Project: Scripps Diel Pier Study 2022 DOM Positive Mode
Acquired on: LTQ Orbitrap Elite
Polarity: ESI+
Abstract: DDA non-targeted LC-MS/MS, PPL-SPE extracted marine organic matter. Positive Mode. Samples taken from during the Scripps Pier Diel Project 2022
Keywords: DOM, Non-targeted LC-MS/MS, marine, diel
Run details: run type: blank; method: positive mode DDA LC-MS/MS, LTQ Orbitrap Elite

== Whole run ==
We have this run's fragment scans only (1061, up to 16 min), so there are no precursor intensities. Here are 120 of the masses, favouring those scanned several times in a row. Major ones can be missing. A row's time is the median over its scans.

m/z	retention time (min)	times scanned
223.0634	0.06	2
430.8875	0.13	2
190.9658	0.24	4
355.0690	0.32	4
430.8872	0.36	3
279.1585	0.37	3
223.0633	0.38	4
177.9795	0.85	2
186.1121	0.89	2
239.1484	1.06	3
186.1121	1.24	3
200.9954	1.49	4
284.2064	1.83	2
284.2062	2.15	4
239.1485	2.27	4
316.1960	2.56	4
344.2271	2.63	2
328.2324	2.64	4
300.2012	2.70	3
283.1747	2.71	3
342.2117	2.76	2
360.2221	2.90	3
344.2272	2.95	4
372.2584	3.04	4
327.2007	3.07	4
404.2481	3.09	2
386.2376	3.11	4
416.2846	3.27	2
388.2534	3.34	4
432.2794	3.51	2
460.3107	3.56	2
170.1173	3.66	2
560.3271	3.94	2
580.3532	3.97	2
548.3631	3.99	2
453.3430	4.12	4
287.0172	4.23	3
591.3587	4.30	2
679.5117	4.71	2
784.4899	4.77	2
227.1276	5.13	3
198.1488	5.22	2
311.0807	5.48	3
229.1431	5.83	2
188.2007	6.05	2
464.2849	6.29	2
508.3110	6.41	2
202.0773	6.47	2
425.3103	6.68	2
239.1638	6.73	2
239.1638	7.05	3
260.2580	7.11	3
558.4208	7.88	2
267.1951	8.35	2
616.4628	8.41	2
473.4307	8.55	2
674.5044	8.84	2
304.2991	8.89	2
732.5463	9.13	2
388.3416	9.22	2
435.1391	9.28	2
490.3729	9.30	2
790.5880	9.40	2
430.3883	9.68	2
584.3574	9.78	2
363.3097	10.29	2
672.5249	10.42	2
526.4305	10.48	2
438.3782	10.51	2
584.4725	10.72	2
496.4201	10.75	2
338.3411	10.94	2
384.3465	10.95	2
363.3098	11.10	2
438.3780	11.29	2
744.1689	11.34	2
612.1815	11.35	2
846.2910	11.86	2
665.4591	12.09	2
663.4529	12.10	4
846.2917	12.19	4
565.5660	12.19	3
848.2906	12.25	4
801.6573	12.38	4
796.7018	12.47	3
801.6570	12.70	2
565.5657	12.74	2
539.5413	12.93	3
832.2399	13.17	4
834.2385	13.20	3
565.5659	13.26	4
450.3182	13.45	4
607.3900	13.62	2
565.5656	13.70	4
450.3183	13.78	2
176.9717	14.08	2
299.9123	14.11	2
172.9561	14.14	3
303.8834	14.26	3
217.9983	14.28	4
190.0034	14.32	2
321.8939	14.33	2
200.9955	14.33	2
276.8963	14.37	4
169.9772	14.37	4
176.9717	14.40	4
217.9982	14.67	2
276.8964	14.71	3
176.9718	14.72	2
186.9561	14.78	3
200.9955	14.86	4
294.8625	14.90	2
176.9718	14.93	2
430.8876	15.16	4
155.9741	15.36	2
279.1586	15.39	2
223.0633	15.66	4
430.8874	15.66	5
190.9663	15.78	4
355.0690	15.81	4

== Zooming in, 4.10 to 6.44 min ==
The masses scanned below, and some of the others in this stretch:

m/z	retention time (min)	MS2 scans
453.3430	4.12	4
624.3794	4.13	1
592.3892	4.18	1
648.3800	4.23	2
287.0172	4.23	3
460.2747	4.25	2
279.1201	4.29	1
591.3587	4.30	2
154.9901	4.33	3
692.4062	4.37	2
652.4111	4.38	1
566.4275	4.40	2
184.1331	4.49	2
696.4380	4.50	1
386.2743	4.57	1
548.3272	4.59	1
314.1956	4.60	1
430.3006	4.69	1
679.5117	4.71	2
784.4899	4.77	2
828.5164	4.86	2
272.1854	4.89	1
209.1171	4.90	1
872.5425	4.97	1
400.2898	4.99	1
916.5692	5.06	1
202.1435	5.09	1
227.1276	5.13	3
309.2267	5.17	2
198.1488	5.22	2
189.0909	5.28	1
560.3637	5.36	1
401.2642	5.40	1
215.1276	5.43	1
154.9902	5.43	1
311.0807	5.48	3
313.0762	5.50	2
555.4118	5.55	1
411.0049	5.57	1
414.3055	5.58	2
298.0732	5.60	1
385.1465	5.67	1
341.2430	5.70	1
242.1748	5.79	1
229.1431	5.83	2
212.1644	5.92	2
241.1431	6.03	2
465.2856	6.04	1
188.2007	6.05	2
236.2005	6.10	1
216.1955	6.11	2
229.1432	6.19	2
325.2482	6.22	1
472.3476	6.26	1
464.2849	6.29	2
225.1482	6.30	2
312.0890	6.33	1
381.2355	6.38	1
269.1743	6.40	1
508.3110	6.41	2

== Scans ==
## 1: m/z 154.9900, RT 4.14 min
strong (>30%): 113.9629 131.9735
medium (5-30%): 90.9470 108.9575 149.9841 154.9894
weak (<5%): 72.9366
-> Likely inorganic or metal-containing ion. Estimated probability 0.80.

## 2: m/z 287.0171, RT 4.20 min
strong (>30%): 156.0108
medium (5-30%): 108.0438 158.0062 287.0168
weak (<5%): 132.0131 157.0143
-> [M+H]+ of C10H9ClN4O2S; a weak lead is Sulfachloropyridazine, Nc1ccc(S(=O)(=O)Nc2ccc(Cl)nn2)cc1 or something close to it. Estimated probability 0.62. Class: Benzene and substituted derivatives. What was isolated is the M+2 isotope of that ion.

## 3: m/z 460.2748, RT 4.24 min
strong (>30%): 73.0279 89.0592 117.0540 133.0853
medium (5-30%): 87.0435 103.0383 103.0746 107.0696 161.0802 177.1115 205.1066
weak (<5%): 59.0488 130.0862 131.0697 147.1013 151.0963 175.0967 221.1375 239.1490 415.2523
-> [M+NH4]+ of C19H38O11, probably COC(=O)COCCOCCOCCOCCOCCOCCOCCOCCO. Estimated probability 0.72.
Fragment ions:
m/z 73.0279 C3H5O2+
m/z 87.0435 C4H7O2+
m/z 89.0592 C4H9O2+
m/z 103.0383 C4H7O3+
m/z 103.0746 C5H11O2+
m/z 107.0696 C4H11O3+
m/z 117.0540 C5H9O3+
m/z 131.0697 C6H11O3+
m/z 133.0853 C6H13O3+
m/z 161.0802 C7H13O4+
m/z 177.1115 C8H17O4+
m/z 205.1066 C9H17O5+
Ranked candidates for C19H38O11 [M+NH4]+:
0.72 COC(=O)COCCOCCOCCOCCOCCOCCOCCOCCO
0.05 O=C(O)CCOCCOCCOCCOCCOCCOCCOCCOCCO
0.23 none of these

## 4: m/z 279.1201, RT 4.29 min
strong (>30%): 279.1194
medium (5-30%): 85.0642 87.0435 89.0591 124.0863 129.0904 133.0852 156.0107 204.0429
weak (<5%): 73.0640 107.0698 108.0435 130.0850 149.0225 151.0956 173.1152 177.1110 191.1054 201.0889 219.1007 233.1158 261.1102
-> Low-mass fragments fit 133.0852 C6H13O3+, 129.0904 C7H13O2+, 124.0863 C6H10N3+, 108.0435 C6H6NO+, 107.0698 C4H11O3+, 89.0591 C4H9O2+, 87.0435 C4H7O2+, 85.0642 C5H9O+. No confident formula. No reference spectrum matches.

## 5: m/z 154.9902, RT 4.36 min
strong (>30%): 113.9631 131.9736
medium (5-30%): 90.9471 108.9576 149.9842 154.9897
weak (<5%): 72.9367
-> Likely inorganic or metal-containing ion. Estimated probability 0.80.

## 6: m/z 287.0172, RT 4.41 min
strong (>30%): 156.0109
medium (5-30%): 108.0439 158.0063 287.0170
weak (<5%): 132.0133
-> [M+H]+ of C10H9ClN4O2S; a weak lead is Sulfachloropyridazine, Nc1ccc(S(=O)(=O)Nc2ccc(Cl)nn2)cc1 or something close to it. What was isolated is the M+2 isotope of that ion. Estimated probability 0.55.

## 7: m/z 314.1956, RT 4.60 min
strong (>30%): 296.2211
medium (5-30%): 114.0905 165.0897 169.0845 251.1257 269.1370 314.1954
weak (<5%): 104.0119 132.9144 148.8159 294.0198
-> Precursor loses C2H7N to 269.1370. Low-mass fragments fit 114.0905 C6H12NO+. No confident formula. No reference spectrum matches.

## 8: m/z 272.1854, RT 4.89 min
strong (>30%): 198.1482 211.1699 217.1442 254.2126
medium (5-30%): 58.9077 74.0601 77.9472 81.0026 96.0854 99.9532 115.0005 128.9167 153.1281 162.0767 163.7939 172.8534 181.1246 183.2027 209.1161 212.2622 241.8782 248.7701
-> Ion formula probably C14H26NO4+. This ion alone may not settle the call.

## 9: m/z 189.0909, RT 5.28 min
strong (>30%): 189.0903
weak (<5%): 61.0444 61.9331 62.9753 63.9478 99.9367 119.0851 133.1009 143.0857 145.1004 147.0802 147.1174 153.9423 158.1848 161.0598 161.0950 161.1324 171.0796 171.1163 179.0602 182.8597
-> Ion formula probably C12H13O2+. Estimated probability 0.80.
Fragment ions:
m/z 119.0851 C9H11+ loss of C3H2O2
m/z 133.1009 C10H13+ loss of C2O2
m/z 143.0857 C11H11+ loss of CH2O2
m/z 145.1004 C11H13+ loss of CO2
m/z 147.0802 C10H11O+ loss of C2H2O
m/z 161.0598 C10H9O2+ loss of C2H4
m/z 161.0950 C11H13O+ loss of CO
m/z 171.0796 C12H11O+ loss of H2O
m/z 189.0903 precursor
Ranked candidates for C12H12O2 [M+H]+:
0.14 11-methyltricyclo[6.3.0.01,5]undeca-3,8-diene-2,10-dione, CC1C(=O)C=C2CCC3C=CC(=O)C231
0.04 CC1=CC2CC3C=CC(=O)C3C2C1=O
0.82 none of these

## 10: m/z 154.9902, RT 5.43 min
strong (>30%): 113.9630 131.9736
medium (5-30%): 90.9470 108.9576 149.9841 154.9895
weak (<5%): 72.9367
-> Likely inorganic or metal-containing ion. Estimated probability 0.80.

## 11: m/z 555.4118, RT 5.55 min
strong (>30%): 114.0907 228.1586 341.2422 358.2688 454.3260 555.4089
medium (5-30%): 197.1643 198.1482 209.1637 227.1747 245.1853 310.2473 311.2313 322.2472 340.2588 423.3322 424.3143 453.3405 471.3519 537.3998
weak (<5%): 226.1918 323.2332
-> Likely formula C29H54N4O6 ([M+H]+, ion C29H55N4O6+). Estimated probability 0.89.
Fragment ions:
m/z 114.0907 C6H12NO+
m/z 197.1643 C11H21N2O+
m/z 198.1482 C11H20NO2+
m/z 209.1637 C12H21N2O+
m/z 227.1747 C12H23N2O2+
m/z 228.1586 C12H22NO3+
m/z 245.1853 C12H25N2O3+
m/z 310.2473 C17H32N3O2+
m/z 311.2313 C17H31N2O3+
m/z 322.2472 C18H32N3O2+
m/z 341.2422 C18H33N2O4+
m/z 358.2688 C18H36N3O4+ loss of C11H19NO2
m/z 424.3143 C23H42N3O4+ loss of C6H13NO2
m/z 453.3405 C24H45N4O4+ loss of C5H10O2
m/z 454.3260 C24H44N3O5+ loss of C5H11NO
m/z 471.3519 C24H47N4O5+ loss of C5H8O
m/z 555.4089 precursor
Ranked candidates for C29H54N4O6 [M+H]+:
0.16 CCCCC(=O)NCCCCCC(=O)NCCCCCC(=O)NCCCCCC(=O)NCCCCCC(=O)O (in silico)
0.84 none of these

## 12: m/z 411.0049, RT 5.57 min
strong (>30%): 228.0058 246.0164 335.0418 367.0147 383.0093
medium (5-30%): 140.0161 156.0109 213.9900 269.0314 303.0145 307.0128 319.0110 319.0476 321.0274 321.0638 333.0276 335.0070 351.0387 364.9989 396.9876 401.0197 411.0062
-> Precursor loses CO to 383.0093, CO2 to 367.0147, CH2O2 to 364.9989. No confident formula. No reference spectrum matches.

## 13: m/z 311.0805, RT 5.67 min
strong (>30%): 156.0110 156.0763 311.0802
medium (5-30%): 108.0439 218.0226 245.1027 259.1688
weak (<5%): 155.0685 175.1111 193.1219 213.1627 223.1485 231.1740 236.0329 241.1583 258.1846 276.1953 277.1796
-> [M+H]+ of C12H14N4O4S, probably Sulfadimethoxine, COc1cc(NS(=O)(=O)c2ccc(N)cc2)nc(OC)n1. Estimated probability 0.75. Class: Benzene and substituted derivatives.
Fragment ions:
m/z 108.0439 C6H6NO+
m/z 155.0685 C8H11O3+ loss of C4H4N4OS
m/z 156.0110 C6H6NO2S+ loss of C6H9N3O2
m/z 156.0763 C6H10N3O2+ loss of C6H5NO2S
m/z 218.0226 C6H8N3O4S+ loss of C6H7N
m/z 245.1027 C12H13N4O2+ loss of H2O2S
m/z 311.0802 precursor
Ranked candidates for C12H14N4O4S [M+H]+:
0.75 Sulfadimethoxine, COc1cc(NS(=O)(=O)c2ccc(N)cc2)nc(OC)n1
0.09 sulphamoprine, COc1cc(OC)nc(NS(=O)(=O)c2ccc(N)cc2)n1
0.05 Sulfadoxine, COc1ncnc(NS(=O)(=O)c2ccc(N)cc2)c1OC
0.11 none of these

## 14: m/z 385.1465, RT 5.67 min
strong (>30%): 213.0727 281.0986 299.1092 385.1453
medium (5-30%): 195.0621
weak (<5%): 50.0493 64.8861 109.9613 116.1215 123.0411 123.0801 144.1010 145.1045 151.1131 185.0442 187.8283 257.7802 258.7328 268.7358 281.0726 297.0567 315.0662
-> [M+Na]+ of C16H26O9, probably CC(O)CC(=O)OC(C)CC(=O)OC(C)CC(=O)OC(C)CC(=O)O. Estimated probability 0.77. Class: Carboxylic acids and derivatives.
Fragment ions:
m/z 123.0411 C5H8NaO2+
m/z 123.0801 C8H11O+
m/z 195.0621 C8H12NaO4+ loss of C8H14O5
m/z 213.0727 C8H14NaO5+ loss of C8H12O4
m/z 281.0986 C12H18NaO6+ loss of C4H8O3
m/z 299.1092 C12H20NaO7+ loss of C4H6O2
m/z 385.1453 precursor
Ranked candidates for C16H26O9 [M+Na]+:
0.77 CC(O)CC(=O)OC(C)CC(=O)OC(C)CC(=O)OC(C)CC(=O)O
0.23 none of these

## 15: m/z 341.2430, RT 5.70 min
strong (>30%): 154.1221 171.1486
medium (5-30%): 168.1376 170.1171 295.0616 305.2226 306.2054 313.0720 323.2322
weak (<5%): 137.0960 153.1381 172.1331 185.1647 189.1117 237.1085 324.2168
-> Likely formula C18H32N2O4 ([M+H]+, ion C18H33N2O4+). Estimated probability 0.87.
Fragment ions:
m/z 153.1381 C9H17N2+ loss of C9H16O4
m/z 154.1221 C9H16NO+ loss of C9H17NO3
m/z 168.1376 C10H18NO+ loss of C8H15NO3
m/z 170.1171 C9H16NO2+ loss of C9H17NO2
m/z 171.1486 C9H19N2O+ loss of C9H14O3
m/z 172.1331 C9H18NO2+ loss of C9H15NO2
m/z 189.1117 C9H17O4+ loss of C9H16N2
m/z 306.2054 C18H28NO3+ loss of H2O + NH3

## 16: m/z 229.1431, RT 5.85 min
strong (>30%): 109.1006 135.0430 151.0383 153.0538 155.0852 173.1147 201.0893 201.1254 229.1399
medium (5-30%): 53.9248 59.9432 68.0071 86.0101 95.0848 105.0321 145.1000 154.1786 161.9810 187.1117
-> Ion formula probably C12H21O4+. This spectrum alone may not be enough to confirm it.

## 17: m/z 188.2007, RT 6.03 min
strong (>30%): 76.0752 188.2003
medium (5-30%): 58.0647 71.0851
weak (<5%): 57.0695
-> Likely formula C11H25NO ([M+H]+, ion C11H26NO+). Estimated probability 0.99.
Fragment ions:
m/z 57.0695 C4H9+ loss of C7H17NO
m/z 58.0647 C3H8N+ loss of C8H18O
m/z 71.0851 C5H11+ loss of C6H15NO
m/z 76.0752 C3H10NO+ loss of C8H16
m/z 188.2003 precursor

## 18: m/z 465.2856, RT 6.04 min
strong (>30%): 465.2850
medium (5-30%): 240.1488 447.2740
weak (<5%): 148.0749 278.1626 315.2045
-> Likely formula C27H36N4O3 ([M+H]+, ion C27H37N4O3+). Estimated probability 0.73.
Fragment ions:
m/z 240.1488 C15H18N3+
m/z 447.2740 C27H35N4O2+ loss of H2O
m/z 465.2850 precursor

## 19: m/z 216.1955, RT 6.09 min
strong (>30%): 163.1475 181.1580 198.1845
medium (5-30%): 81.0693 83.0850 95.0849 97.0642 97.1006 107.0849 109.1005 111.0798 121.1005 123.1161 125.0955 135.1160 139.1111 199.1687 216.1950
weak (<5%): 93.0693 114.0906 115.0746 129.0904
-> Ion formula C12H26NO2+; adduct and structure open. Estimated probability 1.00.
Fragment ions:
m/z 81.0693 C6H9+
m/z 83.0850 C6H11+ loss of C6H15NO2
m/z 93.0693 C7H9+
m/z 95.0849 C7H11+
m/z 97.0642 C6H9O+
m/z 97.1006 C7H13+ loss of C5H13NO2
m/z 107.0849 C8H11+
m/z 109.1005 C8H13+
m/z 111.0798 C7H11O+
m/z 114.0906 C6H12NO+ loss of C6H14O
m/z 115.0746 C6H11O2+ loss of C6H15N
m/z 121.1005 C9H13+
m/z 123.1161 C9H15+
m/z 129.0904 C7H13O2+ loss of C5H13N
m/z 135.1160 C10H15+
m/z 139.1111 C9H15O+
m/z 163.1475 C12H19+ loss of 2 H2O + NH3
m/z 181.1580 C12H21O+ loss of H2O + NH3
m/z 198.1845 C12H24NO+ loss of H2O
m/z 199.1687 C12H23O2+ loss of NH3
m/z 216.1950 precursor

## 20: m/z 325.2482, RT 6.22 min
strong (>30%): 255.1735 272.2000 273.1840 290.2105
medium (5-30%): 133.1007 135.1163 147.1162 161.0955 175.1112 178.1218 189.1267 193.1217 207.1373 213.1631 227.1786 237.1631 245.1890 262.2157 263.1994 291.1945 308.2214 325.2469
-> Ion formula probably C18H33N2O3+. This spectrum alone may not be enough to confirm it. Some main peaks are unassigned, so the spectrum may be mixed.

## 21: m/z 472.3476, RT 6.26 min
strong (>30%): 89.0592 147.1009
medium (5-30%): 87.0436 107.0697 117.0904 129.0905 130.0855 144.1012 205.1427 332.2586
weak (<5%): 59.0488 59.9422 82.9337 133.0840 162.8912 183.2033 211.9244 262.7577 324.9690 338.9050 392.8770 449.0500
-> Likely formula C22H46O9 ([M+NH4]+, ion C22H50NO9+). Estimated probability 0.75.
Fragment ions:
m/z 59.0488 C3H7O+
m/z 87.0436 C4H7O2+
m/z 89.0592 C4H9O2+
m/z 107.0697 C4H11O3+
m/z 117.0904 C6H13O2+
m/z 129.0905 C7H13O2+
m/z 147.1009 C7H15O3+
m/z 205.1427 C10H21O4+
Ranked candidates for C22H46O9 [M+NH4]+:
0.14 CC(CO)OCC(C)OCC(C)OCC(C)OCC(C)OCC(C)OCCOCCO (in silico)
0.86 none of these

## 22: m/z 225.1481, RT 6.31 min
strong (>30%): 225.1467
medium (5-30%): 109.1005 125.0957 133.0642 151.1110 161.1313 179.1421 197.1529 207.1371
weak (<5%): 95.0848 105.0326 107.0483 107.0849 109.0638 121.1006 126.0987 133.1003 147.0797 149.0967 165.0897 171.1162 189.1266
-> Ion formula C13H21O3+; adduct and structure open. Estimated probability 1.00.
Fragment ions:
m/z 95.0848 C7H11+ loss of C6H10O3
m/z 105.0326 C7H5O+
m/z 107.0483 C7H7O+ loss of C6H14O2
m/z 107.0849 C8H11+ loss of C5H10O3
m/z 109.0638 C7H9O+ loss of C6H12O2
m/z 109.1005 C8H13+ loss of C5H8O3
m/z 121.1006 C9H13+ loss of C4H8O3
m/z 125.0957 C8H13O+ loss of C5H8O2
m/z 133.1003 C10H13+ loss of C3H8O3
m/z 147.0797 C10H11O+
m/z 151.1110 C10H15O+ loss of C3H6O2
m/z 161.1313 C12H17+ loss of CH2O2 + H2O
m/z 165.0897 C10H13O2+ loss of C3H8O
m/z 171.1162 C13H15+ loss of 3 H2O
m/z 179.1421 C12H19O+ loss of CH2O2
m/z 189.1266 C13H17O+ loss of 2 H2O
m/z 197.1529 C12H21O2+ loss of CO
m/z 207.1371 C13H19O2+ loss of H2O
m/z 225.1467 precursor

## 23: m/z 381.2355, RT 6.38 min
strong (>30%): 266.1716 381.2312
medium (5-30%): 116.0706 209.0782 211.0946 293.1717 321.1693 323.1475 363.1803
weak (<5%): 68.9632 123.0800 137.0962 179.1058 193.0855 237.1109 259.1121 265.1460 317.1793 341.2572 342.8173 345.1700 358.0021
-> Low-mass fragments fit 123.0800 C8H11O+. No confident formula. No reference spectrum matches.

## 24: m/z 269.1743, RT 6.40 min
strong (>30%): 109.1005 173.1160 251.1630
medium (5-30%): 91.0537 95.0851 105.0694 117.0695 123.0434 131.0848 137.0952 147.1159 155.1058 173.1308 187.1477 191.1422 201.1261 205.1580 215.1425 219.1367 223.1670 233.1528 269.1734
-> Ion formula C15H25O4+; adduct and structure open. Estimated probability 1.00.
Fragment ions:
m/z 91.0537 C7H7+ loss of C8H18O4
m/z 95.0851 C7H11+ loss of C8H14O4
m/z 105.0694 C8H9+ loss of C7H16O4
m/z 109.1005 C8H13+ loss of C7H12O4
m/z 117.0695 C9H9+
m/z 123.0434 C7H7O2+ loss of C8H18O2
m/z 131.0848 C10H11+
m/z 137.0952 C9H13O+ loss of C6H12O3
m/z 147.1159 C11H15+ loss of C4H10O4
m/z 155.1058 C9H15O2+ loss of C6H10O2
m/z 173.1160 C9H17O3+ loss of C6H8O
m/z 173.1308 C13H17+
m/z 187.1477 C14H19+
m/z 191.1422 C13H19O+ loss of C2H6O3
m/z 201.1261 C14H17O+
m/z 205.1580 C14H21O+ loss of CH2O2 + H2O
m/z 215.1425 C15H19O+ loss of 3 H2O
m/z 219.1367 C14H19O2+
m/z 233.1528 C15H21O2+ loss of 2 H2O
m/z 251.1630 C15H23O3+ loss of H2O
m/z 269.1734 precursor

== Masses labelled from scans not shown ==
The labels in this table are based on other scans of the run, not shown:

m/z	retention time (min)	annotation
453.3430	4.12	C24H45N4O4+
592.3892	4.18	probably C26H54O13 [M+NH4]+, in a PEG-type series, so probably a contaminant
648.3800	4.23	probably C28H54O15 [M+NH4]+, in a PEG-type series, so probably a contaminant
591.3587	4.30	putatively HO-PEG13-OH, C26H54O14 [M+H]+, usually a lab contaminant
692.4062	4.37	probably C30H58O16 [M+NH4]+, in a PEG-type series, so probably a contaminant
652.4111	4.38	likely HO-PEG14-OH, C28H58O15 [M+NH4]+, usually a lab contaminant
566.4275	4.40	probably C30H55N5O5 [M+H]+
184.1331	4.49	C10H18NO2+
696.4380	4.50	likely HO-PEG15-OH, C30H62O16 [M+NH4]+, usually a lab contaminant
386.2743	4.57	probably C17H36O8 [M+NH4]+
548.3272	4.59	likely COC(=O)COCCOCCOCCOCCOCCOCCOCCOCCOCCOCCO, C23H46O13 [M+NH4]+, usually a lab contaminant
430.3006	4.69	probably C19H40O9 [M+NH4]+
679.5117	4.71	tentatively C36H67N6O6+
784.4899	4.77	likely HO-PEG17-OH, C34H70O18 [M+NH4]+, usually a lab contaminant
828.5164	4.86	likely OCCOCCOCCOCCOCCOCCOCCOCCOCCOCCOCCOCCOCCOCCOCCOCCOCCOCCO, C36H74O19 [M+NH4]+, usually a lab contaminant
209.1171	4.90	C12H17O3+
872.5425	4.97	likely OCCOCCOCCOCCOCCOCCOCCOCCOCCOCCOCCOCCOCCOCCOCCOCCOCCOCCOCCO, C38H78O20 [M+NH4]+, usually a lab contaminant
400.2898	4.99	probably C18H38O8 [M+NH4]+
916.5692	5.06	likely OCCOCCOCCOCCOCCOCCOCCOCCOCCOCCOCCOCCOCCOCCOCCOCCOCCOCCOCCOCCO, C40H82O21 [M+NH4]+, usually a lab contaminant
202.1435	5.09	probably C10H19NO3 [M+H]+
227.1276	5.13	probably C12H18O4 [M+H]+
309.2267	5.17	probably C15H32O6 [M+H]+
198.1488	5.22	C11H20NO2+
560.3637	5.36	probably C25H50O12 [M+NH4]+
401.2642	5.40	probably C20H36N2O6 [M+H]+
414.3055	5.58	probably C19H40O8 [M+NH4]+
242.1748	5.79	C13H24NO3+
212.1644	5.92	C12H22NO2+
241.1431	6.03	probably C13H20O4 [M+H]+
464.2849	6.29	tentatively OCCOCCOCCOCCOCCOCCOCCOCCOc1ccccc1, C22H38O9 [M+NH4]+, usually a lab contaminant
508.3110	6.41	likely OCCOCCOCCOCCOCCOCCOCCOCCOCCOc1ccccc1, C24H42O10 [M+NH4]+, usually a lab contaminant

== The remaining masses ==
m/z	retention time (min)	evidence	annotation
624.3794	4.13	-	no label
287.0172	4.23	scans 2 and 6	perhaps an isotope peak of C10H10ClN4O2S+
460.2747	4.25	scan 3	likely COC(=O)COCCOCCOCCOCCOCCOCCOCCOCCO, C19H38O11 [M+NH4]+, usually a lab contaminant
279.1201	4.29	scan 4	no label
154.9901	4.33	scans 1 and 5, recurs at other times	probably an inorganic or metal-containing ion (perhaps background, or a peak's tail)
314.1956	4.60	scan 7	no label
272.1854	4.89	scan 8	tentatively C14H26NO4+
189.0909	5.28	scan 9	tentatively C12H13O2+
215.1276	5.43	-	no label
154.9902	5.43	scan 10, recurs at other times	probably an inorganic or metal-containing ion (perhaps background, or a peak's tail)
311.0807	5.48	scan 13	likely Sulfadimethoxine, C12H14N4O4S [M+H]+, often an added standard
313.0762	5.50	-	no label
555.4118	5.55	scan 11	probably C29H54N4O6 [M+H]+
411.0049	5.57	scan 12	no label
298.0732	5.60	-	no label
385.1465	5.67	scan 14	likely CC(O)CC(=O)OC(C)CC(=O)OC(C)CC(=O)OC(C)CC(=O)O, C16H26O9 [M+Na]+
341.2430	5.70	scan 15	probably C18H32N2O4 [M+H]+
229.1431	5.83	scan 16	tentatively C12H21O4+
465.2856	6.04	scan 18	probably C27H36N4O3 [M+H]+
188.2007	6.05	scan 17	probably C11H25NO [M+H]+
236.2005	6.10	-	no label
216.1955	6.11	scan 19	C12H26NO2+
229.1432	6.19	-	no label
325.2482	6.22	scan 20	tentatively C18H33N2O3+ (the spectrum may be mixed)
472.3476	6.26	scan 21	probably C22H46O9 [M+NH4]+
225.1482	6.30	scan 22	C13H21O3+
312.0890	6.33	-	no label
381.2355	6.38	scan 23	no label
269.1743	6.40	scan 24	C15H25O4+